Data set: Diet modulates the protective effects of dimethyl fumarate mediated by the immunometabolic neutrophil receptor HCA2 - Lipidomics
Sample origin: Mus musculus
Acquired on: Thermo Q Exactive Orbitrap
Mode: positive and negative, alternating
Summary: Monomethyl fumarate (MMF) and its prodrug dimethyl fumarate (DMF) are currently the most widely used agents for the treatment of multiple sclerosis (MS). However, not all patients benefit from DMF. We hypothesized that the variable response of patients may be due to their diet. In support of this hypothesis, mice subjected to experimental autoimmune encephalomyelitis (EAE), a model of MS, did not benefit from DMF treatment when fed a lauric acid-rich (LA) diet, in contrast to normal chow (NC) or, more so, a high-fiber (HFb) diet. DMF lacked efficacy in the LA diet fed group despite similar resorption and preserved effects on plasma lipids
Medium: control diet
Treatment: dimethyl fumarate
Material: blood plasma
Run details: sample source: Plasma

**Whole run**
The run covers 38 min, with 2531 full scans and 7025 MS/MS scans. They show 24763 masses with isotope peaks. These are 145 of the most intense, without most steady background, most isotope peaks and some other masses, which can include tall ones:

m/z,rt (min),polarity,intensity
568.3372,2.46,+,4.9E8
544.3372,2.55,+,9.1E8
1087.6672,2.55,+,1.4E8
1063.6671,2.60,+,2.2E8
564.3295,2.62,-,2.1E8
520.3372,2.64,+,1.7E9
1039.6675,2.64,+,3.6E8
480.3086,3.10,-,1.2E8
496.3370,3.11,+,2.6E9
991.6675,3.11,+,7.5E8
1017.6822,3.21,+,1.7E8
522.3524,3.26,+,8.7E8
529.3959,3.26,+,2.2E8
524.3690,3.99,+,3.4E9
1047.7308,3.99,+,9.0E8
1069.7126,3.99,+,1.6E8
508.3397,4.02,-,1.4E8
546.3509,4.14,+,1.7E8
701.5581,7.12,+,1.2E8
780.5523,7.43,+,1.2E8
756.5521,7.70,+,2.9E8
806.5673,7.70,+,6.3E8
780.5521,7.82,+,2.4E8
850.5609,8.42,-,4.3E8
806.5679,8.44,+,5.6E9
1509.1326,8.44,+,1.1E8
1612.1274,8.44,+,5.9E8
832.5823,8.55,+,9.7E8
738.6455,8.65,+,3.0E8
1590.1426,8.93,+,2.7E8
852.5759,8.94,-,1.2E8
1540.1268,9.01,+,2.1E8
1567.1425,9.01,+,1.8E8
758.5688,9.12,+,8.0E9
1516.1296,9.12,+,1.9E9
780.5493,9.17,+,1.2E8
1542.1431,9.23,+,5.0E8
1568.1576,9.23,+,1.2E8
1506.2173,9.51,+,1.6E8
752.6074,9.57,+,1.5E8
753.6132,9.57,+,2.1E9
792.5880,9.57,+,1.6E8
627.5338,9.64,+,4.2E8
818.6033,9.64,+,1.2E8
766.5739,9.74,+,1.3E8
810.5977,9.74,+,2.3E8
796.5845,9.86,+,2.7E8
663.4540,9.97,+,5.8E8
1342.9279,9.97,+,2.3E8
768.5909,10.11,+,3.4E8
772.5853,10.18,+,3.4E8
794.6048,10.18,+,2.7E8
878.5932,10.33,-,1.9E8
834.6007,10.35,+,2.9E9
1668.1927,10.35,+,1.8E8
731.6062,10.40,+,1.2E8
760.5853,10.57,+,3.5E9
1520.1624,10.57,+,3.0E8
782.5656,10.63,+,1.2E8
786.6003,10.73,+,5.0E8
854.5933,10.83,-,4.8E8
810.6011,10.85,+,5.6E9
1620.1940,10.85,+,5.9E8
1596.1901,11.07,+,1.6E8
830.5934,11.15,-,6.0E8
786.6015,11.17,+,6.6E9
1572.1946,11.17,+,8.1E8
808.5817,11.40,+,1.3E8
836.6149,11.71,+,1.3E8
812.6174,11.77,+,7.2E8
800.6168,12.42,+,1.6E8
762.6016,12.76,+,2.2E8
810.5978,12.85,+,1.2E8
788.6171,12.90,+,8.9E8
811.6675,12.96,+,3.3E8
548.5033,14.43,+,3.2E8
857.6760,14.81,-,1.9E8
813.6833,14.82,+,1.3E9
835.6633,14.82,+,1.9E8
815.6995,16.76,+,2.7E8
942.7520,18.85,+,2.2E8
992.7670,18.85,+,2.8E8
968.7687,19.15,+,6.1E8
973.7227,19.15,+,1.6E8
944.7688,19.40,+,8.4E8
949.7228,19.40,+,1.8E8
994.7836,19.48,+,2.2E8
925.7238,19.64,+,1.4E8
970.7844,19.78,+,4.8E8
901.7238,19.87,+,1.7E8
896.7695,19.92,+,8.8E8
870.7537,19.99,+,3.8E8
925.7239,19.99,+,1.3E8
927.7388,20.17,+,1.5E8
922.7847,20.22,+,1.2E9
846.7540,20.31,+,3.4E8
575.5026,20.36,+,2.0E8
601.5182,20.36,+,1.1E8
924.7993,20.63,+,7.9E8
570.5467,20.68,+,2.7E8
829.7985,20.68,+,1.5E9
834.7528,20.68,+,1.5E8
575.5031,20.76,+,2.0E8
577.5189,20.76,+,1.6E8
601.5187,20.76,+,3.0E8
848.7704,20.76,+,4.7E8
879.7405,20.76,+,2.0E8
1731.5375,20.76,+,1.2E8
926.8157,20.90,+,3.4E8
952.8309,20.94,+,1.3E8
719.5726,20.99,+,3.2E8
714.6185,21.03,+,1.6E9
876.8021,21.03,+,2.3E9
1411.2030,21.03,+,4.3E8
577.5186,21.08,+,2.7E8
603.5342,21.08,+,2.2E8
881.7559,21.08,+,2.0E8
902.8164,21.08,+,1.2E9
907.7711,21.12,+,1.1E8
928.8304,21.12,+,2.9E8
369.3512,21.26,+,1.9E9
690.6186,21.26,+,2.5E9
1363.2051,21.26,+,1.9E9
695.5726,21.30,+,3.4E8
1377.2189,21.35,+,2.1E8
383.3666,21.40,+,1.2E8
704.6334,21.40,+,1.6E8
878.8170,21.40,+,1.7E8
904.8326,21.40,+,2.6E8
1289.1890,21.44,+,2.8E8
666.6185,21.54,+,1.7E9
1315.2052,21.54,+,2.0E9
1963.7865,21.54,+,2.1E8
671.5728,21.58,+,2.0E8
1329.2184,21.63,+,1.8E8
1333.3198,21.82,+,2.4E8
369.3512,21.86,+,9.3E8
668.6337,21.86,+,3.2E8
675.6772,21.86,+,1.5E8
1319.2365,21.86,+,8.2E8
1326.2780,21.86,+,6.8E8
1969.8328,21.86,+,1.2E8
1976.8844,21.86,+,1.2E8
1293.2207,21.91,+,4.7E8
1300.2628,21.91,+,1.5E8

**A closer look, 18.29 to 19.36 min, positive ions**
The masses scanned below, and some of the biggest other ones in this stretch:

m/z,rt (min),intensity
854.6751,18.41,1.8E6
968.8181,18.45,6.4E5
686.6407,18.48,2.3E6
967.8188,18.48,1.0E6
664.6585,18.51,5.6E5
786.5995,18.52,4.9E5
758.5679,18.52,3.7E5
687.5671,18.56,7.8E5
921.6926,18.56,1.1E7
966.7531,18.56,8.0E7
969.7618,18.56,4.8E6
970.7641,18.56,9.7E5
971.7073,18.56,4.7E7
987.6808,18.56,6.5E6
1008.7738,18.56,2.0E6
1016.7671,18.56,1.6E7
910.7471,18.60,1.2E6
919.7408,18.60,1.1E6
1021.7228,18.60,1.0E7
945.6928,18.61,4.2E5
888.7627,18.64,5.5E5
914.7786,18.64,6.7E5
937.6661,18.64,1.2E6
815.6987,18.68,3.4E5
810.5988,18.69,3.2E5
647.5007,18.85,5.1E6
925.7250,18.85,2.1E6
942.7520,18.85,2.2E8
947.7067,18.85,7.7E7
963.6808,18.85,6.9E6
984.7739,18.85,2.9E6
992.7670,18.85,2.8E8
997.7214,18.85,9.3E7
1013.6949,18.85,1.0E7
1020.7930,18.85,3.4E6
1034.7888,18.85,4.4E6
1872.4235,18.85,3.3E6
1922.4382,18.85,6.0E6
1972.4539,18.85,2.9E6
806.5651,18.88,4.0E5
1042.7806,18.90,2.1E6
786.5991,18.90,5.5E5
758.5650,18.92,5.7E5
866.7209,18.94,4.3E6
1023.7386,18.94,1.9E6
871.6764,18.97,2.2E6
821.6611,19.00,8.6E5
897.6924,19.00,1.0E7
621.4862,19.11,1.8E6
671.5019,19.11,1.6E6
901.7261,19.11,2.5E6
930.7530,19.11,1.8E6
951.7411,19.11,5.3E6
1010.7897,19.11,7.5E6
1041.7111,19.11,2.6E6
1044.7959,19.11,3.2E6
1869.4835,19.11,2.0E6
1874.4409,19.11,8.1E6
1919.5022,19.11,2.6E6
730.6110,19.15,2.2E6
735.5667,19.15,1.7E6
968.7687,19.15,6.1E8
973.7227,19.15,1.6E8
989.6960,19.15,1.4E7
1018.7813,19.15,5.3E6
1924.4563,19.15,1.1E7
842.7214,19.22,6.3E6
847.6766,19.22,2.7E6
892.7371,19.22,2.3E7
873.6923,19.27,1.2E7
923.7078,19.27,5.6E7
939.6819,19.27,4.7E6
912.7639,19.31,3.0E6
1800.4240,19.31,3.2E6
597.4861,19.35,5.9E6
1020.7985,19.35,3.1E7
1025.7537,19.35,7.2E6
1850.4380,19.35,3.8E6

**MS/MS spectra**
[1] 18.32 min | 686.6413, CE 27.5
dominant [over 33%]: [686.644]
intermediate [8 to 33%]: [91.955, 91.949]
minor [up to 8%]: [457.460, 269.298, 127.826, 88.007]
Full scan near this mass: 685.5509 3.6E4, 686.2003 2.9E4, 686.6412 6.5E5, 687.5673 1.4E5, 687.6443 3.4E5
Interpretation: Ion formula probably C43H85NNaO3+. Another ion of the same compound would help confirm this.

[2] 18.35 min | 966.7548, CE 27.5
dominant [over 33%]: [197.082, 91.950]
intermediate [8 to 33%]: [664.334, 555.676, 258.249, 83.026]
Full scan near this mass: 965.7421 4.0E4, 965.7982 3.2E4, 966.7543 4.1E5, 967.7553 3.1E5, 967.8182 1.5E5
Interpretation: Ion formula probably C63H100NO6+. This scan alone may not settle the call. Much of the strong signal is not assigned to this ion.

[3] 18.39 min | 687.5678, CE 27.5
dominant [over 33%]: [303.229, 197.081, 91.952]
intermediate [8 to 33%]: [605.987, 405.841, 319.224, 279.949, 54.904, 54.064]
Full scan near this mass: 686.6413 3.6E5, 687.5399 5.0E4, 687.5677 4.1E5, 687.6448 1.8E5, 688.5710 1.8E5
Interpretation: Ion formula probably C45H76NaO3+. This scan alone may not settle the call. Much of the strong signal is not assigned to this ion.

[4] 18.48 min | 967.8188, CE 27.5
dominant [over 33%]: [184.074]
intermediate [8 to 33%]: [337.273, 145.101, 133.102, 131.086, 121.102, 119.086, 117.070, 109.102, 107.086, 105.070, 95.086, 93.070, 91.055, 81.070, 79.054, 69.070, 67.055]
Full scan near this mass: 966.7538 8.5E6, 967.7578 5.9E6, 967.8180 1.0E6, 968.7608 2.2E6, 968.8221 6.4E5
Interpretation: Fragments with one fitting formula: 145.101 C11H13+, 133.102 C10H13+, 131.086 C10H11+, 121.102 C9H13+, 119.086 C9H11+, 117.070 C9H9+, 109.102 C8H13+, 107.086 C8H11+, 105.070 C8H9+, 95.086 C7H11+, 93.070 C7H9+, 91.055 C7H7+, 81.070 C6H9+, 79.054 C6H7+, 69.070 C5H9+, 67.055 C5H7+. No confident formula. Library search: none. The spectrum may be mixed.

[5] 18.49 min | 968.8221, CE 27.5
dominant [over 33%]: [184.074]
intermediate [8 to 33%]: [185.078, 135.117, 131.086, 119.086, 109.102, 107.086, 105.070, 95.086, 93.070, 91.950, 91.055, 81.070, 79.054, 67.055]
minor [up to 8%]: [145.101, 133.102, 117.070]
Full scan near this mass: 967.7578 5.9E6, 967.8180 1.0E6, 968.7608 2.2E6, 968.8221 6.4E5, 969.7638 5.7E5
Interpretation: Fragments with one fitting formula: 145.101 C11H13+, 135.117 C10H15+, 133.102 C10H13+, 131.086 C10H11+, 119.086 C9H11+, 117.070 C9H9+, 109.102 C8H13+, 107.086 C8H11+, 105.070 C8H9+, 95.086 C7H11+, 93.070 C7H9+, 91.055 C7H7+, 81.070 C6H9+, 79.054 C6H7+, 67.055 C5H7+. No confident formula. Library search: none. The spectrum may be mixed.

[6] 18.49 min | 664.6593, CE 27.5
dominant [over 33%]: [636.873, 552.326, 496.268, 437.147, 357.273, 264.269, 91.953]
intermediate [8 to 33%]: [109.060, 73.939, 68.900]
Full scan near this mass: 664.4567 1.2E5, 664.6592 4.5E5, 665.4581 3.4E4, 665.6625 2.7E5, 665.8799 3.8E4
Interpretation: Ion formula probably C43H86NO3+. Much of the strong signal is not assigned to this ion.

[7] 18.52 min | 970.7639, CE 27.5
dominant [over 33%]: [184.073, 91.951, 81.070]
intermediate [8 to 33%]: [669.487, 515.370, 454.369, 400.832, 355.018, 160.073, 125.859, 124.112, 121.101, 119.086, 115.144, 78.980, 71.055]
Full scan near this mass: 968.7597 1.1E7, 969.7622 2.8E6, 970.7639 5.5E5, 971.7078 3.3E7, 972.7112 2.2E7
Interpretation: Fragments with one fitting formula: 121.101 C9H13+, 119.086 C9H11+, 81.070 C6H9+. No confident formula. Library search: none.

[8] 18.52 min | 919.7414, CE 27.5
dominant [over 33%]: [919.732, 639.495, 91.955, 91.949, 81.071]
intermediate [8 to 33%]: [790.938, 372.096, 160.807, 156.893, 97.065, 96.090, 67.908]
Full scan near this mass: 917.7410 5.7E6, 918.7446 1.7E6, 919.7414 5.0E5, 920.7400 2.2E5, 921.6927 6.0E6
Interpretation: Composition C57H100NaO7+; not identified further. This scan alone may not settle the call.

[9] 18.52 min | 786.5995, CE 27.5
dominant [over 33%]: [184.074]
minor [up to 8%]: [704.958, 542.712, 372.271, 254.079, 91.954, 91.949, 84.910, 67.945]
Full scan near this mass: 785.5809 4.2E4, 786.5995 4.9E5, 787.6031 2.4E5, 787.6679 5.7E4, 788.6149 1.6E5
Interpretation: PC 36:2, C44H84NO8P, [M+H]+; phosphatidylcholine by its class-specific fragments.
Peak formulas, by exact mass: 254.079 C8H17NO6P+; 184.074 C5H15NO4P+

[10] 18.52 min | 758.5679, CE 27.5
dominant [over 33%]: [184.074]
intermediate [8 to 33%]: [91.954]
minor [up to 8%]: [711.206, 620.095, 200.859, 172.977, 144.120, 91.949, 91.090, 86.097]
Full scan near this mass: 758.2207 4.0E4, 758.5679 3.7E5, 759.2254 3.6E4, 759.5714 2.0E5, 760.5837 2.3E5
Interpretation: Level 3: PC 34:2 | C42H80NO8P | [M+H]+. Sum composition; the individual chains are not resolved.
Peak formulas, by exact mass: 184.074 C5H15NO4P+

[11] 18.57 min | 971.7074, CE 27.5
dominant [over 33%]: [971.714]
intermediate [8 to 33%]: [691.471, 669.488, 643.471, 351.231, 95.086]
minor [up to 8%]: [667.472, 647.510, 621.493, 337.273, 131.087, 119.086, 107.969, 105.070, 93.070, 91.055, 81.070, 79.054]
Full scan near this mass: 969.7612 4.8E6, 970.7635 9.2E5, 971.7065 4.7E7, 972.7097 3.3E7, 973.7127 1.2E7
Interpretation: This mass peaks at the same time as that of scan 2, and together they fit one molecule, C63H96O6, as [M+NH4]+ there and [M+Na]+ here. The ion is then C63H96NaO6+.
Peak formulas, by exact mass: 971.714 precursor; 647.510 C43H67O4+; 621.493 C41H65O4+; 131.087 C10H11+; 119.086 C9H11+; 105.070 C8H9+; 95.086 C7H11+; 93.070 C7H9+; 91.055 C7H7+; 81.070 C6H9+; 79.054 C6H7+

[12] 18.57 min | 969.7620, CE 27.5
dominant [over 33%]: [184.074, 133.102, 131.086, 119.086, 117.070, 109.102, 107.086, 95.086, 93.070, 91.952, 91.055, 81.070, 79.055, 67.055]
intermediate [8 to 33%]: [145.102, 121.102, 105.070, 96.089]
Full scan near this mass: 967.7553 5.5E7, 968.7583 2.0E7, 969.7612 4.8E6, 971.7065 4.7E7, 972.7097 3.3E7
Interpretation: Fragments with one fitting formula: 145.102 C11H13+, 133.102 C10H13+, 131.086 C10H11+, 121.102 C9H13+, 119.086 C9H11+, 117.070 C9H9+, 109.102 C8H13+, 107.086 C8H11+, 105.070 C8H9+, 95.086 C7H11+, 93.070 C7H9+, 91.055 C7H7+, 81.070 C6H9+, 79.055 C6H7+, 67.055 C5H7+. No confident formula. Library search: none.

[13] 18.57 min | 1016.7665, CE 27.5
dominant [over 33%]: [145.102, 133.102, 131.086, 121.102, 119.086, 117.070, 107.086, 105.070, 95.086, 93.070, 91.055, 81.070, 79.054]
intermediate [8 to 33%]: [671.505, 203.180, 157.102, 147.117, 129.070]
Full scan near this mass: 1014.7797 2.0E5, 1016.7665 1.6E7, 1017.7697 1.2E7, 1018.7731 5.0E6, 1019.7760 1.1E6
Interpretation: Likely formula C67H98O6 ([M+NH4]+, ion C67H102NO6+). Likely class: Glycerolipids.
Peak formulas, by exact mass: 671.505 C45H67O4+; 203.180 C15H23+; 157.102 C12H13+; 147.117 C11H15+; 145.102 C11H13+; 133.102 C10H13+; 131.086 C10H11+; 129.070 C10H9+; 121.102 C9H13+; 119.086 C9H11+; 117.070 C9H9+; 107.086 C8H11+; 105.070 C8H9+; 95.086 C7H11+; 93.070 C7H9+; 91.055 C7H7+; 81.070 C6H9+; 79.054 C6H7+

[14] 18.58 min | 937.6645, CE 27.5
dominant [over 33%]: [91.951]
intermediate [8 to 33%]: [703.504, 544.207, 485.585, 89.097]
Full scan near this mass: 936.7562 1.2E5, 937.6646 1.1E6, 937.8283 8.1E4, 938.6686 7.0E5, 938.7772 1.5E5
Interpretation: Ion formula probably C59H94KO6+. Another ion of the same compound would help confirm this. Much of the strong signal is not assigned to this ion.

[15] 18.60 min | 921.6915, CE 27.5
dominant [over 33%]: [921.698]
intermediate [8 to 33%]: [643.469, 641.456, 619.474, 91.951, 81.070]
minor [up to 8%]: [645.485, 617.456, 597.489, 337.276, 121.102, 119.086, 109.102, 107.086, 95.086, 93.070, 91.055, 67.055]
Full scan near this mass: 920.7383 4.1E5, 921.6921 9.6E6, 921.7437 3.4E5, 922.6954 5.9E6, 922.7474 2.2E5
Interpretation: Ion formula probably C59H94NaO6+.
Peak formulas, by exact mass: 921.698 precursor; 643.469 C41H64NaO4+; 337.276 C21H37O3+; 121.102 C9H13+; 119.086 C9H11+; 109.102 C8H13+; 107.086 C8H11+; 95.086 C7H11+; 93.070 C7H9+; 91.055 C7H7+; 81.070 C6H9+; 67.055 C5H7+

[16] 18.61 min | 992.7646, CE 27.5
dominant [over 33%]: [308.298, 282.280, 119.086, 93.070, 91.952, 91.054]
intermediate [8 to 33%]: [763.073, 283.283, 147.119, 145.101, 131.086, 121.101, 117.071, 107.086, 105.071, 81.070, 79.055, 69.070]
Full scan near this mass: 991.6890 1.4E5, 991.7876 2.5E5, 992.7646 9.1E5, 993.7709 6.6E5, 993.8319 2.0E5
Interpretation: Ion formula probably C65H100NO6+. What was isolated is the M+2 isotope of that ion.

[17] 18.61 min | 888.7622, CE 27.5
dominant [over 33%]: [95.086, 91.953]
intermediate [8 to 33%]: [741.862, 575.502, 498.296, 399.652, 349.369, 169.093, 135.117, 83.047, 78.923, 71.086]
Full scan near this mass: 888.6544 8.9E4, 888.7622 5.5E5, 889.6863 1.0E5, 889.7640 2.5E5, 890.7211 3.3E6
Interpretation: Composition C55H102NO7+; not identified further. This scan alone may not settle the call. Much of the strong signal is not assigned to this ion.

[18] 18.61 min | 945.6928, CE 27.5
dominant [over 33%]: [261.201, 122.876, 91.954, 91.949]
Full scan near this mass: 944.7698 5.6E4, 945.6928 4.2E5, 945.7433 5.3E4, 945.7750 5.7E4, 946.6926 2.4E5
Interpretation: Composition C61H94NaO6+; not identified further. Another ion of the same compound would help confirm this. Much of the strong signal is not assigned to this ion.

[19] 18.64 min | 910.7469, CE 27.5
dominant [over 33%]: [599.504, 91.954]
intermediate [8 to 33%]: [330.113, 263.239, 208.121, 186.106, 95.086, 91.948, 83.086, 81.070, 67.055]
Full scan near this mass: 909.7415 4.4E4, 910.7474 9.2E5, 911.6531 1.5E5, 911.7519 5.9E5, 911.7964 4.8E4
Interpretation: Ion formula probably C57H100NO7+.
Peak formulas, by exact mass: 599.504 C39H67O4+; 263.239 C18H31O+; 95.086 C7H11+; 83.086 C6H11+; 81.070 C6H9+; 67.055 C5H7+

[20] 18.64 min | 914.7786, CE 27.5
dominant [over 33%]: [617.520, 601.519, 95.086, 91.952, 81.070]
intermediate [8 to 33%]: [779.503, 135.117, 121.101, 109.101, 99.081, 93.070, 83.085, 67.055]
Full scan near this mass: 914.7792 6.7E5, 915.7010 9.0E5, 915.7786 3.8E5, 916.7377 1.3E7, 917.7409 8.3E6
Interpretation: Composition C57H104NO7+; not identified further. This scan alone may not settle the call.
Peak formulas, by exact mass: 617.520 C39H69O5+; 601.519 C39H69O4+; 135.117 C10H15+; 121.101 C9H13+; 109.101 C8H13+; 99.081 C6H11O+; 95.086 C7H11+; 93.070 C7H9+; 83.085 C6H11+; 81.070 C6H9+; 67.055 C5H7+

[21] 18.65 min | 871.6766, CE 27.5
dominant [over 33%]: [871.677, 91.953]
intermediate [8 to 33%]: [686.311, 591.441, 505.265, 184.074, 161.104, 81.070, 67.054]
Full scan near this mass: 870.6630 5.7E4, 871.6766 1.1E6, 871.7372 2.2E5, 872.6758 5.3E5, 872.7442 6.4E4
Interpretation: Fragments with one fitting formula: 81.070 C6H9+, 67.054 C5H7+. No confident formula. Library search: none.

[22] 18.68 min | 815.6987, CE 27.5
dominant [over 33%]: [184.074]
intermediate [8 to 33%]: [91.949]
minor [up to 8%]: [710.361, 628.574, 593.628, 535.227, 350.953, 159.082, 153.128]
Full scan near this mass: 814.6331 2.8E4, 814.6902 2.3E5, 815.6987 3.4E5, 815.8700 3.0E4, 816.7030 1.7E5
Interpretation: Fragments are those of a sphingomyelin. Mass fits SM 42:1;O2, C47H95N2O6P, as [M+H]+. Sum composition; the individual chains are not resolved.
Peak formulas, by exact mass: 593.628 C40H81O2+; 184.074 C5H15NO4P+; 153.128 C10H17O+

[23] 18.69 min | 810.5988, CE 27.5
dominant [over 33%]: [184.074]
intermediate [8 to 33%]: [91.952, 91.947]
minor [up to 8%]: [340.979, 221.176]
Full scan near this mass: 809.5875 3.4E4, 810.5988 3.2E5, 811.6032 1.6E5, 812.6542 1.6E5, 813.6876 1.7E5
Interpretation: [M+H]+ of PC 38:4, C46H84NO8P (rule-based lipid annotation). Sum composition; the individual chains are not resolved.
Peak formulas, by exact mass: 221.176 C11H25O4+; 184.074 C5H15NO4P+

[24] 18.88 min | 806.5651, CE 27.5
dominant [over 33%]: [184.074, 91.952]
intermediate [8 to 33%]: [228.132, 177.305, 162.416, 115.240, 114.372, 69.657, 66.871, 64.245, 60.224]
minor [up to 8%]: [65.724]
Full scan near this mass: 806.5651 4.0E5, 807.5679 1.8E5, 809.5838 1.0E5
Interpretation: Likely the lipid PC 38:6 (C46H80NO8P, [M+H]+).
Peak formulas, by exact mass: 184.074 C5H15NO4P+

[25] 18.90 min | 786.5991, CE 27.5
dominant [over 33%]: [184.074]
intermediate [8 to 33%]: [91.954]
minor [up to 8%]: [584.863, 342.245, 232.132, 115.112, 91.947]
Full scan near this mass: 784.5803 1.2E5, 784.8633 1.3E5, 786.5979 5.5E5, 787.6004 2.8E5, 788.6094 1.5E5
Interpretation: Level 3: PC 36:2 | C44H84NO8P | [M+H]+.
Peak formulas, by exact mass: 184.074 C5H15NO4P+

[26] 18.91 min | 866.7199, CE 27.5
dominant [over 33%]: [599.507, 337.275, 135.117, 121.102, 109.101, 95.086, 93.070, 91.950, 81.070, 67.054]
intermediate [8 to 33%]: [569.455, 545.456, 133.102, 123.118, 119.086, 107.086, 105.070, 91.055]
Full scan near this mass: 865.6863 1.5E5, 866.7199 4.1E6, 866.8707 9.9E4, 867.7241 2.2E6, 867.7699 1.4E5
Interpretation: triacylglycerol; TG 52:7; C55H92O6; [M+NH4]+. Only the total of carbons and double bonds is known.
Peak formulas, by exact mass: 599.507 C39H67O4+; 569.455 C37H61O4+; 545.456 C35H61O4+; 337.275 C21H37O3+; 135.117 C10H15+; 133.102 C10H13+; 123.118 C9H15+; 121.102 C9H13+; 119.086 C9H11+; 109.101 C8H13+; 107.086 C8H11+; 105.070 C8H9+; 95.086 C7H11+; 93.070 C7H9+; 91.055 C7H7+; 81.070 C6H9+; 67.054 C5H7+

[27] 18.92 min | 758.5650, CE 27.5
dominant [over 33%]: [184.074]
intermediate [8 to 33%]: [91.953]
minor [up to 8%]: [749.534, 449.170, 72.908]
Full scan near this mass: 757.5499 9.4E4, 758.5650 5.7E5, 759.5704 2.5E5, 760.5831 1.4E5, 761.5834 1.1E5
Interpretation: Lipid: PC 34:2 (C42H80NO8P, [M+H]+). Sum composition; the individual chains are not resolved.
Peak formulas, by exact mass: 184.074 C5H15NO4P+

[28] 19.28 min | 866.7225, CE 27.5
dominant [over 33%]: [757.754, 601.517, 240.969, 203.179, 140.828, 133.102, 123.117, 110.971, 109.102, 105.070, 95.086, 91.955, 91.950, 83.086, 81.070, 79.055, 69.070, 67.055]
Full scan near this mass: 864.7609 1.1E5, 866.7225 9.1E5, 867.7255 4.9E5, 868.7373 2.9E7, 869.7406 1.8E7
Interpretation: Ion formula probably C55H96NO6+.
Peak formulas, by exact mass: 601.517 C39H69O4+; 203.179 C15H23+; 133.102 C10H13+; 123.117 C9H15+; 109.102 C8H13+; 105.070 C8H9+; 95.086 C7H11+; 83.086 C6H11+; 81.070 C6H9+; 79.055 C6H7+; 69.070 C5H9+; 67.055 C5H7+

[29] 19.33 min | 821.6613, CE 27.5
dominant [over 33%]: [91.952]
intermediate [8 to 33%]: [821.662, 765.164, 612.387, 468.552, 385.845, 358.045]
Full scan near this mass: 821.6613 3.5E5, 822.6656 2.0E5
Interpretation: Ion formula probably C51H90NaO6+. This scan alone may not settle the call. Much of the strong signal is not assigned to this ion.

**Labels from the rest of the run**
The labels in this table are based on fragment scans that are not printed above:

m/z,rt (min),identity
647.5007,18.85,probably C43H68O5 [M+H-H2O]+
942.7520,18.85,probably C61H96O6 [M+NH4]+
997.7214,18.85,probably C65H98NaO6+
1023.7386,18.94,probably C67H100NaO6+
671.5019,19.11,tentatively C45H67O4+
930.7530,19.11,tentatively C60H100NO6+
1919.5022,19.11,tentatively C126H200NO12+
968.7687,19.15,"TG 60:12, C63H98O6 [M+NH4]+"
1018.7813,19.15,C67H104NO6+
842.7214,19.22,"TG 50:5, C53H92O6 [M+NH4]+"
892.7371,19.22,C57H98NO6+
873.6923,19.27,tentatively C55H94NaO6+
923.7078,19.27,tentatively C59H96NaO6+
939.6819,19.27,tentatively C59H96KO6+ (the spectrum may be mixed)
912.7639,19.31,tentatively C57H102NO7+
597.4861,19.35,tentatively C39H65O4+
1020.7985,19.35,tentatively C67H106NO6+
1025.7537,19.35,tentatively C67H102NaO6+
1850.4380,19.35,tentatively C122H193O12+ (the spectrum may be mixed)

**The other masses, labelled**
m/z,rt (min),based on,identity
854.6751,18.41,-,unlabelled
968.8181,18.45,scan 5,unlabelled
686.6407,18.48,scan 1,tentatively C43H85NNaO3+
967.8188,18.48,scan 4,unlabelled
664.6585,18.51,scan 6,tentatively C43H86NO3+ (the spectrum may be mixed)
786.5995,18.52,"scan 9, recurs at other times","PC 36:2, C44H84NO8P [M+H]+ (perhaps background, or a peak's tail)"
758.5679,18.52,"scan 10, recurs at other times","PC 34:2, C42H80NO8P [M+H]+ (perhaps background, or a peak's tail)"
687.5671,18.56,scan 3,tentatively C45H76NaO3+ (the spectrum may be mixed)
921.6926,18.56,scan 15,tentatively C59H94NaO6+
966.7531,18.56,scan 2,"tentatively C63H100NO6+ (the spectrum may be mixed), which with 971.7073 and 987.6808 fits [M+NH4]+ of C63H96O6"
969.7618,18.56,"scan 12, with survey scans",probably an isotope peak of 966.7531
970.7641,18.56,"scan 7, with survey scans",probably an isotope peak of 966.7531
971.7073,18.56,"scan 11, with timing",probably [M+Na]+ of the molecule that gives 966.7531 (tentatively C63H96O6)
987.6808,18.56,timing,probably [M+K]+ of the molecule that gives 966.7531 (tentatively C63H96O6)
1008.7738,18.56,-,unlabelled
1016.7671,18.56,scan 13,probably C67H98O6 [M+NH4]+
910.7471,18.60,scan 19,tentatively C57H100NO7+
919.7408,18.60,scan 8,probably C57H100NaO7+
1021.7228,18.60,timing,probably [M+Na]+ of the molecule that gives 1016.7671 (C67H98O6)
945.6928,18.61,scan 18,probably C61H94NaO6+ (the spectrum may be mixed)
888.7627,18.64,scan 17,probably C55H102NO7+ (the spectrum may be mixed)
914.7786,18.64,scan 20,probably C57H104NO7+
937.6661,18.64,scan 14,tentatively C59H94KO6+ (the spectrum may be mixed)
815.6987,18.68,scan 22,"SM 42:1;O2, C47H95N2O6P [M+H]+"
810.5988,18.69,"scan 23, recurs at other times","PC 38:4, C46H84NO8P [M+H]+ (perhaps background, or a peak's tail)"
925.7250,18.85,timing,probably [M+H]+ of the molecule that gives 942.7520 (C61H96O6)
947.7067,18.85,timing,probably [M+Na]+ of the molecule that gives 942.7520 (C61H96O6)
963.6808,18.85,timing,probably [M+K]+ of the molecule that gives 942.7520 (C61H96O6)
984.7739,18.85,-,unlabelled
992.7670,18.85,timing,probably [M+NH4]+ of the molecule that gives 997.7214 (C65H98O6)
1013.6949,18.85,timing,probably [M+K]+ of the molecule that gives 997.7214 (C65H98O6)
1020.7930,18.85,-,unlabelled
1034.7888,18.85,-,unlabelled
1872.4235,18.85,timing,probably [2M+Na]+ of the molecule that gives 942.7520 (C61H96O6)
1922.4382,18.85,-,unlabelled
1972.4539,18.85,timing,probably [2M+Na]+ of the molecule that gives 997.7214 (C65H98O6)
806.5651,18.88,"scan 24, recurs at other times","likely PC 38:6, C46H80NO8P [M+H]+ (perhaps background, or a peak's tail)"
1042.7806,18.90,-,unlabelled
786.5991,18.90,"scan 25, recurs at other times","PC 36:2, C44H84NO8P [M+H]+ (perhaps background, or a peak's tail)"
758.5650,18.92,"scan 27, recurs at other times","PC 34:2, C42H80NO8P [M+H]+ (perhaps background, or a peak's tail)"
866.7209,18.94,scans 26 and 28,"TG 52:7, C55H92O6 [M+NH4]+"
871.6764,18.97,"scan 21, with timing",probably [M+Na]+ of the molecule that gives 866.7209 (TG 52:7)
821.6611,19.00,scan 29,tentatively C51H90NaO6+ (the spectrum may be mixed)
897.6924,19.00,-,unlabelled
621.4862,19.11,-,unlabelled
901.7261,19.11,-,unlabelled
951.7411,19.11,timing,probably [M+H]+ of the molecule that gives 968.7687 (TG 60:12)
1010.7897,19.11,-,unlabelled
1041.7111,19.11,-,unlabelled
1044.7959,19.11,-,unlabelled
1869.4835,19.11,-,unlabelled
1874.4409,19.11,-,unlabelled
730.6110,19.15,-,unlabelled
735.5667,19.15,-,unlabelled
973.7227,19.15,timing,probably [M+Na]+ of the molecule that gives 968.7687 (TG 60:12)
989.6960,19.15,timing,probably [M+K]+ of the molecule that gives 968.7687 (TG 60:12)
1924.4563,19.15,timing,probably [2M+Na]+ of the molecule that gives 968.7687 (TG 60:12)
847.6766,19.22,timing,probably [M+Na]+ of the molecule that gives 842.7214 (TG 50:5)
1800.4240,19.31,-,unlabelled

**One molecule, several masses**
- At 18.56 min, 2 masses probably come from one molecule, C67H98O6: 1016.7671 [M+NH4]+ and 1021.7228 [M+Na]+.
- At 18.56 min, 3 masses probably come from one molecule, C63H96O6: 966.7531 [M+NH4]+, 971.7073 [M+Na]+ and 987.6808 [M+K]+.
- At 18.85 min, 5 masses probably come from one molecule, C61H96O6: 942.7520 [M+NH4]+, 925.7250 [M+H]+, 947.7067 [M+Na]+, 963.6808 [M+K]+ and 1872.4235 [2M+Na]+.
- At 18.85 min, 4 masses probably come from one molecule, C65H98O6: 997.7214 [M+Na]+, 992.7670 [M+NH4]+, 1013.6949 [M+K]+ and 1972.4539 [2M+Na]+.
- At 18.94 min, 2 masses probably come from one molecule, TG 52:7 (C55H92O6): 866.7209 [M+NH4]+ and 871.6764 [M+Na]+.
- At 19.15 min, 5 masses probably come from one molecule, TG 60:12 (C63H98O6): 968.7687 [M+NH4]+, 951.7411 [M+H]+, 973.7227 [M+Na]+, 989.6960 [M+K]+ and 1924.4563 [2M+Na]+.
- At 19.22 min, 2 masses probably come from one molecule, TG 50:5 (C53H92O6): 842.7214 [M+NH4]+ and 847.6766 [M+Na]+.